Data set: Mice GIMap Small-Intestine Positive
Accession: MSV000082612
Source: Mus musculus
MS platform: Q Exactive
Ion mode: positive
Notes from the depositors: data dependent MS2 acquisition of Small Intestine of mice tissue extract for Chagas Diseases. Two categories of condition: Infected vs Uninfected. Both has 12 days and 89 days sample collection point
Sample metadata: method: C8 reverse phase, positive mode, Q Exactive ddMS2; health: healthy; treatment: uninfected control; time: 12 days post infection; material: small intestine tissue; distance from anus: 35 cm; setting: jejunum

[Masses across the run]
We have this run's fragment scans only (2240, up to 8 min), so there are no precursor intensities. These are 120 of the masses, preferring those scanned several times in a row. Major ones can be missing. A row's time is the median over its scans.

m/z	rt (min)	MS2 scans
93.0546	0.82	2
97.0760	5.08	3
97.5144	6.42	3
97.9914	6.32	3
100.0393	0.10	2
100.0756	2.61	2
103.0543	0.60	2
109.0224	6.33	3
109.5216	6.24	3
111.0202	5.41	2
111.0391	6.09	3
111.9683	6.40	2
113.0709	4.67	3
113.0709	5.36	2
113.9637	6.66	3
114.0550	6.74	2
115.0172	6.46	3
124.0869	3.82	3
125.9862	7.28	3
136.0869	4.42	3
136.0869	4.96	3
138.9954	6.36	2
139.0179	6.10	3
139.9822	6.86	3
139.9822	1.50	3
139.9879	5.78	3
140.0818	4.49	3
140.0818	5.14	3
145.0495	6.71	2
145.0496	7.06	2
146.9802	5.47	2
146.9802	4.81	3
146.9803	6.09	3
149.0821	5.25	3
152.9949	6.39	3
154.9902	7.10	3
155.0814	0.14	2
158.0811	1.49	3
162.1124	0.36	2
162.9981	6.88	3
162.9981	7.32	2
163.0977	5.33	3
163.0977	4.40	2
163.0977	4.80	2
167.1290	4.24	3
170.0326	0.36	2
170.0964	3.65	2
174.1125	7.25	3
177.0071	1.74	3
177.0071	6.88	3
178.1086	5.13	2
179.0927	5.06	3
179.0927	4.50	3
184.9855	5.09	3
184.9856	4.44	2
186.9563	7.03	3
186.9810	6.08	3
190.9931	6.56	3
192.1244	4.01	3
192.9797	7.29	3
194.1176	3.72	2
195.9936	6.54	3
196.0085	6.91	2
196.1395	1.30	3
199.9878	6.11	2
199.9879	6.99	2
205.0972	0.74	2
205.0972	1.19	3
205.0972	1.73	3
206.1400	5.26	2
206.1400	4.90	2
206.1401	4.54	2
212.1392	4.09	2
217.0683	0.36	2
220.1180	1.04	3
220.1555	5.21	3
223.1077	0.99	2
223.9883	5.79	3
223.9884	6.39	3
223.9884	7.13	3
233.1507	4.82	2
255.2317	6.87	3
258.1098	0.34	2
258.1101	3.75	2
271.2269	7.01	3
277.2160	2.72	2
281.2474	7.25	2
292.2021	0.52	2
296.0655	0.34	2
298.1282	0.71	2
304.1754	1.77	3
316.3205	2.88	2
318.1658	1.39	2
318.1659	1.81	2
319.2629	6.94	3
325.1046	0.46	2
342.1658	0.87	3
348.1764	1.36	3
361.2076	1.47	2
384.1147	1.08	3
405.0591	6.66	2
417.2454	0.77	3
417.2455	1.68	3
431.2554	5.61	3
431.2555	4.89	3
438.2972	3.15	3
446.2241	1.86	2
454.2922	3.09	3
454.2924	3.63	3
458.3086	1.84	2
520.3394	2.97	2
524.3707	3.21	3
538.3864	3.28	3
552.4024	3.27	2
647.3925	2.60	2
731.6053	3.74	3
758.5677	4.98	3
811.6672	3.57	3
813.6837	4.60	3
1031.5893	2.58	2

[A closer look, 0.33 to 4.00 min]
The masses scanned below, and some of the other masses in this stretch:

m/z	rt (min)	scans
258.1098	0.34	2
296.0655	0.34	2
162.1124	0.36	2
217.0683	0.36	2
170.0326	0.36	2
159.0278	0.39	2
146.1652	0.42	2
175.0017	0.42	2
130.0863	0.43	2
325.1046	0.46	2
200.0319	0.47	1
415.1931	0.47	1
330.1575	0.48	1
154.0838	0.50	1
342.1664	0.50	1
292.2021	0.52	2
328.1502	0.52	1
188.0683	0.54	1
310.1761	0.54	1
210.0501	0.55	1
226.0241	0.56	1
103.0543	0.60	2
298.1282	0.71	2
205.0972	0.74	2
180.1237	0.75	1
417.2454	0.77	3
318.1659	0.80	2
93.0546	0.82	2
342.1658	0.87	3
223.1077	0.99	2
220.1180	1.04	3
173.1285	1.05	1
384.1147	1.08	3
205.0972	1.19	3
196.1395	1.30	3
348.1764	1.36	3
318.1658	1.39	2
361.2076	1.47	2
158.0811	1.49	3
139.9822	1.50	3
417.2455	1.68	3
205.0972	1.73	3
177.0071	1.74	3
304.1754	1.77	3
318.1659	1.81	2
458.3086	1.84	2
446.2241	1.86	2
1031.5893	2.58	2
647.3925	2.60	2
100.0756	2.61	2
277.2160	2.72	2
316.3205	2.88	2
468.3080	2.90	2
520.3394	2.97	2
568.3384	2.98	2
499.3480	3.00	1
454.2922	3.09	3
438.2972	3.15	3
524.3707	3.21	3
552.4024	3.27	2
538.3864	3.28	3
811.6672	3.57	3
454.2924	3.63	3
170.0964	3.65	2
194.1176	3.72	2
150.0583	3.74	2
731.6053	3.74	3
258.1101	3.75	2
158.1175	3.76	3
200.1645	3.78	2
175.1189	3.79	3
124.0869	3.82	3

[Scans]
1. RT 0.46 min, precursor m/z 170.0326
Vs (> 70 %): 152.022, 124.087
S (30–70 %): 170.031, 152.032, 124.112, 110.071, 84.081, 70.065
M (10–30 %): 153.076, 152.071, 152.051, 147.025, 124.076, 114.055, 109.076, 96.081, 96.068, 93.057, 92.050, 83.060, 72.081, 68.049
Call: Ion formula C4H9KN3O2+; adduct and structure open. This ion alone may not settle the call.

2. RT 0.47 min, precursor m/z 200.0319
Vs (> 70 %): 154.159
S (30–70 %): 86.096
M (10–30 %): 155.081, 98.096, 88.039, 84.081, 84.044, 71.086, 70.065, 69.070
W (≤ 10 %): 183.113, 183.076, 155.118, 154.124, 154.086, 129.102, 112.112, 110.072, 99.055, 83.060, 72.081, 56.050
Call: Ion formula C6H11KNO4+; adduct and structure open. This ion alone may not settle the call.

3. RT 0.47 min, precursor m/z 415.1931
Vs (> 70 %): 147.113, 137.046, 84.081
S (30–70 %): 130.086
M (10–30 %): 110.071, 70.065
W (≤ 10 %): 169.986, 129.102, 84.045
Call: Ranked ion formulas (unconfirmed): C16H27N6O7+ 0.46; C16H35N2O6S2+ 0.11. Fragments with one fitting formula: 147.113 C6H15N2O2+, 137.046 C5H5N4O+, 130.086 C6H12NO2+, 129.102 C6H13N2O+, 110.071 C5H8N3+, 84.081 C5H10N+, 84.045 C4H6NO+, 70.065 C4H8N+. Commonly read as 84.081 (lysine or pipecolate immonium), 70.065 (proline immonium), though other structures fit.

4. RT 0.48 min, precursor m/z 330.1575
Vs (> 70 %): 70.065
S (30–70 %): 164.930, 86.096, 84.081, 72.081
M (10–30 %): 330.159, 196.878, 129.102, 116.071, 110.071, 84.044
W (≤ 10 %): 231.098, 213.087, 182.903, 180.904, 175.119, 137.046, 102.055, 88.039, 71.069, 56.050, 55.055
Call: Tentative composition C16H25KN3O2+. This ion alone may not settle the call.
Peak assignments:
  55.055 C4H7+
  56.050 C3H6N+
  70.065 C4H8N+
  72.081 C4H10N+
  84.044 C4H6NO+
  84.081 C5H10N+
  86.096 C5H12N+
  88.039 C3H6NO2+
  102.055 C4H8NO2+
  110.071 C5H8N3+
  116.071 C5H10NO2+
  129.102 C6H13N2O+
  330.159 C16H25KN3O2+ precursor

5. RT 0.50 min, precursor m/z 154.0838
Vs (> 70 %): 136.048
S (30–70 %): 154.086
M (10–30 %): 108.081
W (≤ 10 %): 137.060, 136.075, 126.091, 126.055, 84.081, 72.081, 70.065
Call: Fragments with one fitting formula: 84.081 C5H10N+, 72.081 C4H10N+, 70.065 C4H8N+.

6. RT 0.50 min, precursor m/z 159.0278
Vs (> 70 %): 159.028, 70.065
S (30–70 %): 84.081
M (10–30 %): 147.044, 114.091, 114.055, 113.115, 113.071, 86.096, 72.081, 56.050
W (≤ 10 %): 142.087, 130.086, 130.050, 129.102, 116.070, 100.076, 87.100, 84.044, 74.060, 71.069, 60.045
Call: Unassigned.

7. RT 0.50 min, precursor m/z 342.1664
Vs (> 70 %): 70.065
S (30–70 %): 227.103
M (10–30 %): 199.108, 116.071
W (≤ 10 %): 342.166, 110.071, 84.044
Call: [M+H]+ of C15H23N3O6; probably Pro-Glu-Pro, O=C(O)CCC(NC(=O)C1CCCN1)C(=O)N1CCCC1C(=O)O or a near isomer. Class: Polypeptides.
Peak assignments:
  70.065 C4H8N+
  84.044 C4H6NO+
  110.071 C5H8N3+
  116.071 C5H10NO2+
  199.108 C9H15N2O3+
  227.103 C10H15N2O4+
  342.166 C15H24N3O6+ precursor

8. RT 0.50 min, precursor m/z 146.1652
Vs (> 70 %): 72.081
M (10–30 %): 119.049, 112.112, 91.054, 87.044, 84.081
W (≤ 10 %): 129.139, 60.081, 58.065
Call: [M+H]+ of C7H19N3, probably spermidine, NCCCCNCCCN.
Structure candidates for C7H19N3 [M+H]+, most likely first:
  spermidine, NCCCCNCCCN 90%
  none of these 10%
Peak assignments:
  58.065 C3H8N+ (loss of C4H12N2)
  60.081 C3H10N+ (loss of C4H10N2)
  72.081 C4H10N+ (*CCCCN)
  129.139 C7H17N2+ (loss of NH3)

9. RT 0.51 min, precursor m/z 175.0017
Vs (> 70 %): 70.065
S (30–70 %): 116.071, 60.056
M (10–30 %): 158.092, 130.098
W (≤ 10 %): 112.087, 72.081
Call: Not annotated.

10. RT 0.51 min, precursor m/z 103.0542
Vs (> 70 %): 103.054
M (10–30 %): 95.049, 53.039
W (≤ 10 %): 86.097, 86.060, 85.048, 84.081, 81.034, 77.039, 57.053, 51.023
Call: Ion formula C8H7+; adduct and structure open.
Peak assignments:
  51.023 C4H3+ (loss of C4H4)
  53.039 C4H5+ (loss of C4H2)
  77.039 C6H5+ (loss of C2H2)
  103.054 C8H7+ precursor

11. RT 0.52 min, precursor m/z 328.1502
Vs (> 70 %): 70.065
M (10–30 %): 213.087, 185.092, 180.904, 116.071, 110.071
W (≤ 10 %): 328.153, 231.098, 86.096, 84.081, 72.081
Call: [M+H]+ of C14H21N3O6; a weak lead is Pro-Asp-Pro, O=C(O)CC(NC(=O)C1CCCN1)C(=O)N1CCCC1C(=O)O or something close to it.
Peak assignments:
  70.065 C4H8N+
  72.081 C4H10N+
  84.081 C5H10N+
  86.096 C5H12N+
  110.071 C5H8N3+
  116.071 C5H10NO2+
  185.092 C8H13N2O3+
  213.087 C9H13N2O4+
  231.098 C9H15N2O5+ (loss of C5H7NO)
  328.153 C14H22N3O6+ precursor

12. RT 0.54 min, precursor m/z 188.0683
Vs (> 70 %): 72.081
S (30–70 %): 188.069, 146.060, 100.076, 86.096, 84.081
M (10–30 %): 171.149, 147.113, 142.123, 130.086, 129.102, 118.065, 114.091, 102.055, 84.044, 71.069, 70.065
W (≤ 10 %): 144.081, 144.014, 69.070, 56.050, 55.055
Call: Tentative composition C9H11NNaO2+. This ion alone may not settle the call.

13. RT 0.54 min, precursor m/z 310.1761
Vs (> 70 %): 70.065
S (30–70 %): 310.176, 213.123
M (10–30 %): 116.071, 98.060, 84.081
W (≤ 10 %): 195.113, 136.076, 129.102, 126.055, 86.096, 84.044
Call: [M+H]+ of C15H23N3O4; probably Pro-Pro-Pro, O=C(O)C1CCCN1C(=O)C1CCCN1C(=O)C1CCCN1 or a near isomer. Class: Polypeptides.
Peak assignments:
  70.065 C4H8N+
  84.044 C4H6NO+
  84.081 C5H10N+
  86.096 C5H12N+
  98.060 C5H8NO+
  116.071 C5H10NO2+
  126.055 C6H8NO2+
  129.102 C6H13N2O+
  136.076 C8H10NO+
  195.113 C10H15N2O2+
  213.123 C10H17N2O3+ (loss of C5H7NO)
  310.176 C15H24N3O4+ precursor

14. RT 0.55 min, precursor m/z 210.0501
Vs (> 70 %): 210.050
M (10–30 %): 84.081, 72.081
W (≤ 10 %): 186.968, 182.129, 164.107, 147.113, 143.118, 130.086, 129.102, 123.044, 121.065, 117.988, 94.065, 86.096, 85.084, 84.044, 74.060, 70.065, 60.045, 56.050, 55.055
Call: Fragments with one fitting formula: 84.044 C4H6NO+, 74.060 C3H8NO+, 60.045 C2H6NO+, 56.050 C3H6N+, 55.055 C4H7+. Commonly read as 84.044 (glutamate or glutamine fragment), though other structures fit.

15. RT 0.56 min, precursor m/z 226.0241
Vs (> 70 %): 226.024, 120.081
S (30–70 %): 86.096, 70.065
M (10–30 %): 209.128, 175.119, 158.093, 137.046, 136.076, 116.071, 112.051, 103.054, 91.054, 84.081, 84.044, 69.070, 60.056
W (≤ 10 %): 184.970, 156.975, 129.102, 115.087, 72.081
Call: Fragments with one fitting formula: 137.046 C5H5N4O+, 112.051 C4H6N3O+.

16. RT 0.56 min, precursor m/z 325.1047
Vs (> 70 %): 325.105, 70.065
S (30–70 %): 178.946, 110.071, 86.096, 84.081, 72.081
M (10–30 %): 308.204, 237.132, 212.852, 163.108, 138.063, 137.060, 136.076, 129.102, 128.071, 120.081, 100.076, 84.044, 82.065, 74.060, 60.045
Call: Fragments with one fitting formula: 136.076 C8H10NO+, 129.102 C6H13N2O+, 128.071 C6H10NO2+, 120.081 C8H10N+, 110.071 C5H8N3+, 100.076 C5H10NO+, 86.096 C5H12N+, 84.081 C5H10N+, 84.044 C4H6NO+, 82.065 C5H8N+, 74.060 C3H8NO+, 72.081 C4H10N+, 70.065 C4H8N+, 60.045 C2H6NO+. Commonly read as 136.076 (tyrosine immonium), 120.081 (phenylalanine immonium), 110.071 (histidine immonium), though other structures fit.

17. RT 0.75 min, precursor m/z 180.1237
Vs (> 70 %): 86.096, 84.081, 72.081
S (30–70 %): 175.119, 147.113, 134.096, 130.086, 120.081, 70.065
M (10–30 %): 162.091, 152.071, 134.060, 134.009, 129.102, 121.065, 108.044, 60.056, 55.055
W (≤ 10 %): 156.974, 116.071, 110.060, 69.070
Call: Fragments with one fitting formula: 134.096 C9H12N+, 129.102 C6H13N2O+, 110.060 C6H8NO+, 86.096 C5H12N+, 72.081 C4H10N+. Commonly read as 86.096 (leucine or isoleucine immonium), though other structures fit.

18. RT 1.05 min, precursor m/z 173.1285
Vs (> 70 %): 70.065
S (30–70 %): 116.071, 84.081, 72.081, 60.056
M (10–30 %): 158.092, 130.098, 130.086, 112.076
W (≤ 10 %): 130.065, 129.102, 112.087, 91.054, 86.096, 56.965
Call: Ion formula C8H17N2O2+; adduct and structure open. Possibly formed in the source.
Peak assignments:
  70.065 C4H8N+
  72.081 C4H10N+
  84.081 C5H10N+ (loss of C3H7NO2)
  86.096 C5H12N+ (loss of C3H5NO2)
  91.054 C7H7+
  112.076 C6H10NO+ (loss of C2H7NO)
  116.071 C5H10NO2+ (loss of C3H7N)
  129.102 C6H13N2O+ (loss of C2H4O)
  130.086 C6H12NO2+ (loss of C2H5N)

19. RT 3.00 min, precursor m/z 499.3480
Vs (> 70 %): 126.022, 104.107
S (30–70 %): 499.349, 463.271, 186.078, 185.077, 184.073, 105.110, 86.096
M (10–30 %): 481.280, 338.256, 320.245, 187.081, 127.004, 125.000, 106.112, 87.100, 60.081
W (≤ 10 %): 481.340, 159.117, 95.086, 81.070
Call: Fragments with one fitting formula: 159.117 C12H15+, 104.107 C5H14NO+, 95.086 C7H11+, 86.096 C5H12N+, 81.070 C6H9+, 60.081 C3H10N+. Commonly read as 104.107 (choline), though other structures fit.

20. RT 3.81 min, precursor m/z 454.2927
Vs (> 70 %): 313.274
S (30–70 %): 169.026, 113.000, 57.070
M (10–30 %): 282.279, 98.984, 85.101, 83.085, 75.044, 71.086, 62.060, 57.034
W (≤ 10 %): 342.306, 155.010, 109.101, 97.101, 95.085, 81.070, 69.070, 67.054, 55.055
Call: Fragments are those of a lysophosphatidylethanolamine. Mass fits LPE 16:0, C21H44NO7P, as [M+H]+.
Peak assignments:
  55.055 C4H7+
  57.034 C3H5O+
  57.070 C4H9+
  62.060 C2H8NO+
  67.054 C5H7+
  69.070 C5H9+
  71.086 C5H11+
  75.044 C3H7O2+
  81.070 C6H9+
  83.085 C6H11+
  85.101 C6H13+
  95.085 C7H11+
  97.101 C7H13+
  98.984 H4O4P+
  109.101 C8H13+
  113.000 CH6O4P+
  155.010 C3H8O5P+
  169.026 C4H10O5P+
  282.279 C18H36NO+
  313.274 C19H37O3+

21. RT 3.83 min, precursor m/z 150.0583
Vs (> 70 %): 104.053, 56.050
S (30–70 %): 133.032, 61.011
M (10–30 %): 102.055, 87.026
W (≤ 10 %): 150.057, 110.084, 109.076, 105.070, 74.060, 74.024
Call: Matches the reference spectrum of Methionine. Formula C5H11NO2S, ion [M+H]+, structure CSCCC(N)C(=O)O. Belongs to Organic acids and derivatives / Carboxylic acids and derivatives.
Peak assignments:
  56.050 C3H6N+ (loss of C2H6O2S)
  61.011 C2H5S+ (loss of C3H7NO2)
  74.024 C2H4NO2+ (loss of C3H8S)
  74.060 C3H8NO+ (loss of C2H4OS)
  87.026 C4H7S+ (loss of CH5NO2)
  102.055 C4H8NO2+ (loss of CH4S)
  104.053 C4H10NS+ (loss of CH2O2)
  133.032 C5H9O2S+ (loss of NH3)
  150.057 C5H12NO2S+ precursor

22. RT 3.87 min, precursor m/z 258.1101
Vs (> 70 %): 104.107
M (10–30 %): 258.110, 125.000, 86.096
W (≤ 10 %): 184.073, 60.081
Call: Ion formula C8H21NO6P+; adduct and structure open. Class: Glycerophospholipids.
Peak assignments:
  60.081 C3H10N+
  86.096 C5H12N+
  104.107 C5H14NO+
  125.000 C2H6O4P+
  184.073 C5H15NO4P+ (loss of C3H6O2)
  258.110 C8H21NO6P+ precursor

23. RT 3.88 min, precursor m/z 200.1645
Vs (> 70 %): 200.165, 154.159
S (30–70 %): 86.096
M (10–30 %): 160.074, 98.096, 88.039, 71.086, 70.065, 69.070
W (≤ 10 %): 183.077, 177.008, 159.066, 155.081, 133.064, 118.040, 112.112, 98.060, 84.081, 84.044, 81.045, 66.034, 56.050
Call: Ion formula C11H22NO2+; adduct and structure open. Class: Carboxylic acids and derivatives.
Peak assignments:
  56.050 C3H6N+
  66.034 C4H4N+
  69.070 C5H9+
  70.065 C4H8N+
  71.086 C5H11+
  84.044 C4H6NO+
  84.081 C5H10N+
  86.096 C5H12N+
  88.039 C3H6NO2+
  98.060 C5H8NO+
  98.096 C6H12N+
  112.112 C7H14N+ (loss of C4H8O2)
  154.159 C10H20N+ (loss of CH2O2)
  200.165 C11H22NO2+ precursor

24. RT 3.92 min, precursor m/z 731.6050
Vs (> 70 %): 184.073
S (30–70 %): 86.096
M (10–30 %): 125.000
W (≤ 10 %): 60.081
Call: Fragments are those of a sphingomyelin. Mass fits SM 36:1;O2, C41H83N2O6P, as [M+H]+. Only the total of carbons and double bonds is known.
Peak assignments:
  60.081 C3H10N+
  86.096 C5H12N+
  125.000 C2H6O4P+
  184.073 C5H15NO4P+

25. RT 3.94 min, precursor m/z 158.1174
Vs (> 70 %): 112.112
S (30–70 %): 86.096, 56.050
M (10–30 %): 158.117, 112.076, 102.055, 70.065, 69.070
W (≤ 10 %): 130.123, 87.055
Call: Likely formula C8H15NO2 ([M+H]+, ion C8H16NO2+). Class: Carboxylic acids and derivatives.
Structure candidates for C8H15NO2 [M+H]+, most likely first:
  2-(ethenylamino)-4-methylpentanoic acid, C=CNC(CC(C)C)C(=O)O 13%
  2-methyl-4-(2-methylpropyl)-1,3-oxazolidin-5-one, CC(C)CC1NC(C)OC1=O 4%
  none of these 83%
Peak assignments:
  56.050 C3H6N+
  69.070 C5H9+ (loss of C3H7NO2)
  70.065 C4H8N+ (loss of C4H8O2)
  86.096 C5H12N+ (loss of C3H4O2)
  102.055 C4H8NO2+ (loss of C4H8)
  112.076 C6H10NO+ (loss of C2H6O)
  112.112 C7H14N+ (loss of CH2O2)
  130.123 C7H16NO+ (loss of CO)
  158.117 C8H16NO2+ precursor

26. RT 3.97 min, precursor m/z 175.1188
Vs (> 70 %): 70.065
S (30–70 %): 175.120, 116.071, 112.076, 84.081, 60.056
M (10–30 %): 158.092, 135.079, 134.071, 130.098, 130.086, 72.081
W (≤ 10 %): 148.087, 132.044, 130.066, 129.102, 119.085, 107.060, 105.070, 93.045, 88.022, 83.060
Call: Likely formula C6H14N4O2 ([M+H]+, ion C6H15N4O2+). Class: Carboxylic acids and derivatives.
Structure candidates for C6H14N4O2 [M+H]+, most likely first:
  Arginine, NC(N)=NCCCC(N)C(=O)O 40%
  none of these 60%
Peak assignments:
  70.065 C4H8N+
  72.081 C4H10N+
  83.060 C4H7N2+ (loss of C2H8N2O2)
  84.081 C5H10N+ (loss of CH5N3O2)
  93.045 C5H5N2+
  116.071 C5H10NO2+ (loss of CH5N3)
  130.098 C5H12N3O+ (loss of CH3NO)
  158.092 C6H12N3O2+ (loss of NH3)
  175.120 C6H15N4O2+ precursor

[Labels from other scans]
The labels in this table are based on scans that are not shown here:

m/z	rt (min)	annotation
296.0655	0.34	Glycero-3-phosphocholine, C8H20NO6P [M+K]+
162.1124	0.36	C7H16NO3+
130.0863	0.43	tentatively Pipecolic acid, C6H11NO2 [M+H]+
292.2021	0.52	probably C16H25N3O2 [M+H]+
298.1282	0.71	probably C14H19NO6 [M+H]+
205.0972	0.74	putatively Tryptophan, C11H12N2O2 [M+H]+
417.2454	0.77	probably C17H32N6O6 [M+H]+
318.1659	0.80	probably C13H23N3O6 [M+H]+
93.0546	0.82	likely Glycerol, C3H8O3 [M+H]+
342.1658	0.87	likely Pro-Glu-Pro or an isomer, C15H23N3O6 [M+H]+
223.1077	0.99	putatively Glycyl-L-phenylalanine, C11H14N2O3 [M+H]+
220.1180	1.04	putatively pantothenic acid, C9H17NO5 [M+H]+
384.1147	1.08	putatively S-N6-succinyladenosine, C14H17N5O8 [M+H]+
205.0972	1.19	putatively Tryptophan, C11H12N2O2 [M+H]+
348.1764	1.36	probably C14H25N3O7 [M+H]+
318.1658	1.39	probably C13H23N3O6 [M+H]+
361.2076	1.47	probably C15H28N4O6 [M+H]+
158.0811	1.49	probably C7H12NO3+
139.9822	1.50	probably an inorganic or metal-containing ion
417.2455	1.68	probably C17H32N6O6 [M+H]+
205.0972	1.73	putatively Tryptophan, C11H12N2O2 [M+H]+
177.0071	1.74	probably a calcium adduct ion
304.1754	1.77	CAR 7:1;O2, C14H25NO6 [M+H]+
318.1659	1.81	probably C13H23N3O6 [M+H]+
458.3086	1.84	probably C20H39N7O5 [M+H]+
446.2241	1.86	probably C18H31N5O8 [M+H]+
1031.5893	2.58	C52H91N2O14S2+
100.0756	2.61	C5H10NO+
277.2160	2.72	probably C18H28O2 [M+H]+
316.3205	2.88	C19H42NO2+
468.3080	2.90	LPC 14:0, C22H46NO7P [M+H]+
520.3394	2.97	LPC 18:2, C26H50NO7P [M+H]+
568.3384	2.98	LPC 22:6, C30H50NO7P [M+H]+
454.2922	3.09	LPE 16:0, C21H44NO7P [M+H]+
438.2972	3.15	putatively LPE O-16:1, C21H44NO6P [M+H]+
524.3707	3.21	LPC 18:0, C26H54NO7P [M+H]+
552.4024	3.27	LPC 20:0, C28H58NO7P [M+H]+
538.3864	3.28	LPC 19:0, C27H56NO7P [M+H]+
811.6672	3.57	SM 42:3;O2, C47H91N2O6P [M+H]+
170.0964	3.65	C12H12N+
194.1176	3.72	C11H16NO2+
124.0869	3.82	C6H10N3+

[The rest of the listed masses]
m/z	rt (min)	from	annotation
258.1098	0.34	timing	probably [M+H]+ of the molecule that gives 296.0655 (Glycero-3-phosphocholine)
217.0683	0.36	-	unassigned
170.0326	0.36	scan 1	probably C4H9KN3O2+
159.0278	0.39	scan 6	unassigned
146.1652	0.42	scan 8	likely spermidine, C7H19N3 [M+H]+
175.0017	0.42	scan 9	unassigned
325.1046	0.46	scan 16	unassigned
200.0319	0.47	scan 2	probably C6H11KNO4+
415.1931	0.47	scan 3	unassigned
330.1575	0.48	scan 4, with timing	probably [M+K]+ of the molecule that gives 292.2021 (C16H25N3O2)
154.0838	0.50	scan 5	unassigned
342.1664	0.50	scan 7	likely Pro-Glu-Pro or an isomer, C15H23N3O6 [M+H]+
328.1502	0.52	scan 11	tentatively Pro-Asp-Pro or an isomer, C14H21N3O6 [M+H]+
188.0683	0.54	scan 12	tentatively C9H11NNaO2+
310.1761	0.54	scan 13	likely Pro-Pro-Pro or an isomer, C15H23N3O4 [M+H]+
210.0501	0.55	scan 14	unassigned
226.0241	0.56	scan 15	unassigned
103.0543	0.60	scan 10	C8H7+
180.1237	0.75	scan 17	unassigned
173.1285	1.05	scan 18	C8H17N2O2+
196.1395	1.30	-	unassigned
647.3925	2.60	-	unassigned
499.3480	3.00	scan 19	unassigned
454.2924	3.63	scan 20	LPE 16:0, C21H44NO7P [M+H]+
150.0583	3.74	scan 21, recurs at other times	putatively Methionine, C5H11NO2S [M+H]+ (perhaps background, or a peak's tail)
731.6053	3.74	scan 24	SM 36:1;O2, C41H83N2O6P [M+H]+
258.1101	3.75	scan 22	C8H21NO6P+
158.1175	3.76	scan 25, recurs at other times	probably C8H15NO2 [M+H]+ (perhaps background, or a peak's tail)
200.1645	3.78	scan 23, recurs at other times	C11H22NO2+ (perhaps background, or a peak's tail)
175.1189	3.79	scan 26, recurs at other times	probably C6H14N4O2 [M+H]+ (perhaps background, or a peak's tail)

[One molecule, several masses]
- At 0.34 min, 2 masses probably come from one molecule, Glycero-3-phosphocholine (C8H20NO6P): 296.0655 [M+K]+ and 258.1098 [M+H]+.
- At 0.52 min, 2 masses probably come from one molecule, C16H25N3O2: 292.2021 [M+H]+ and 330.1575 [M+K]+.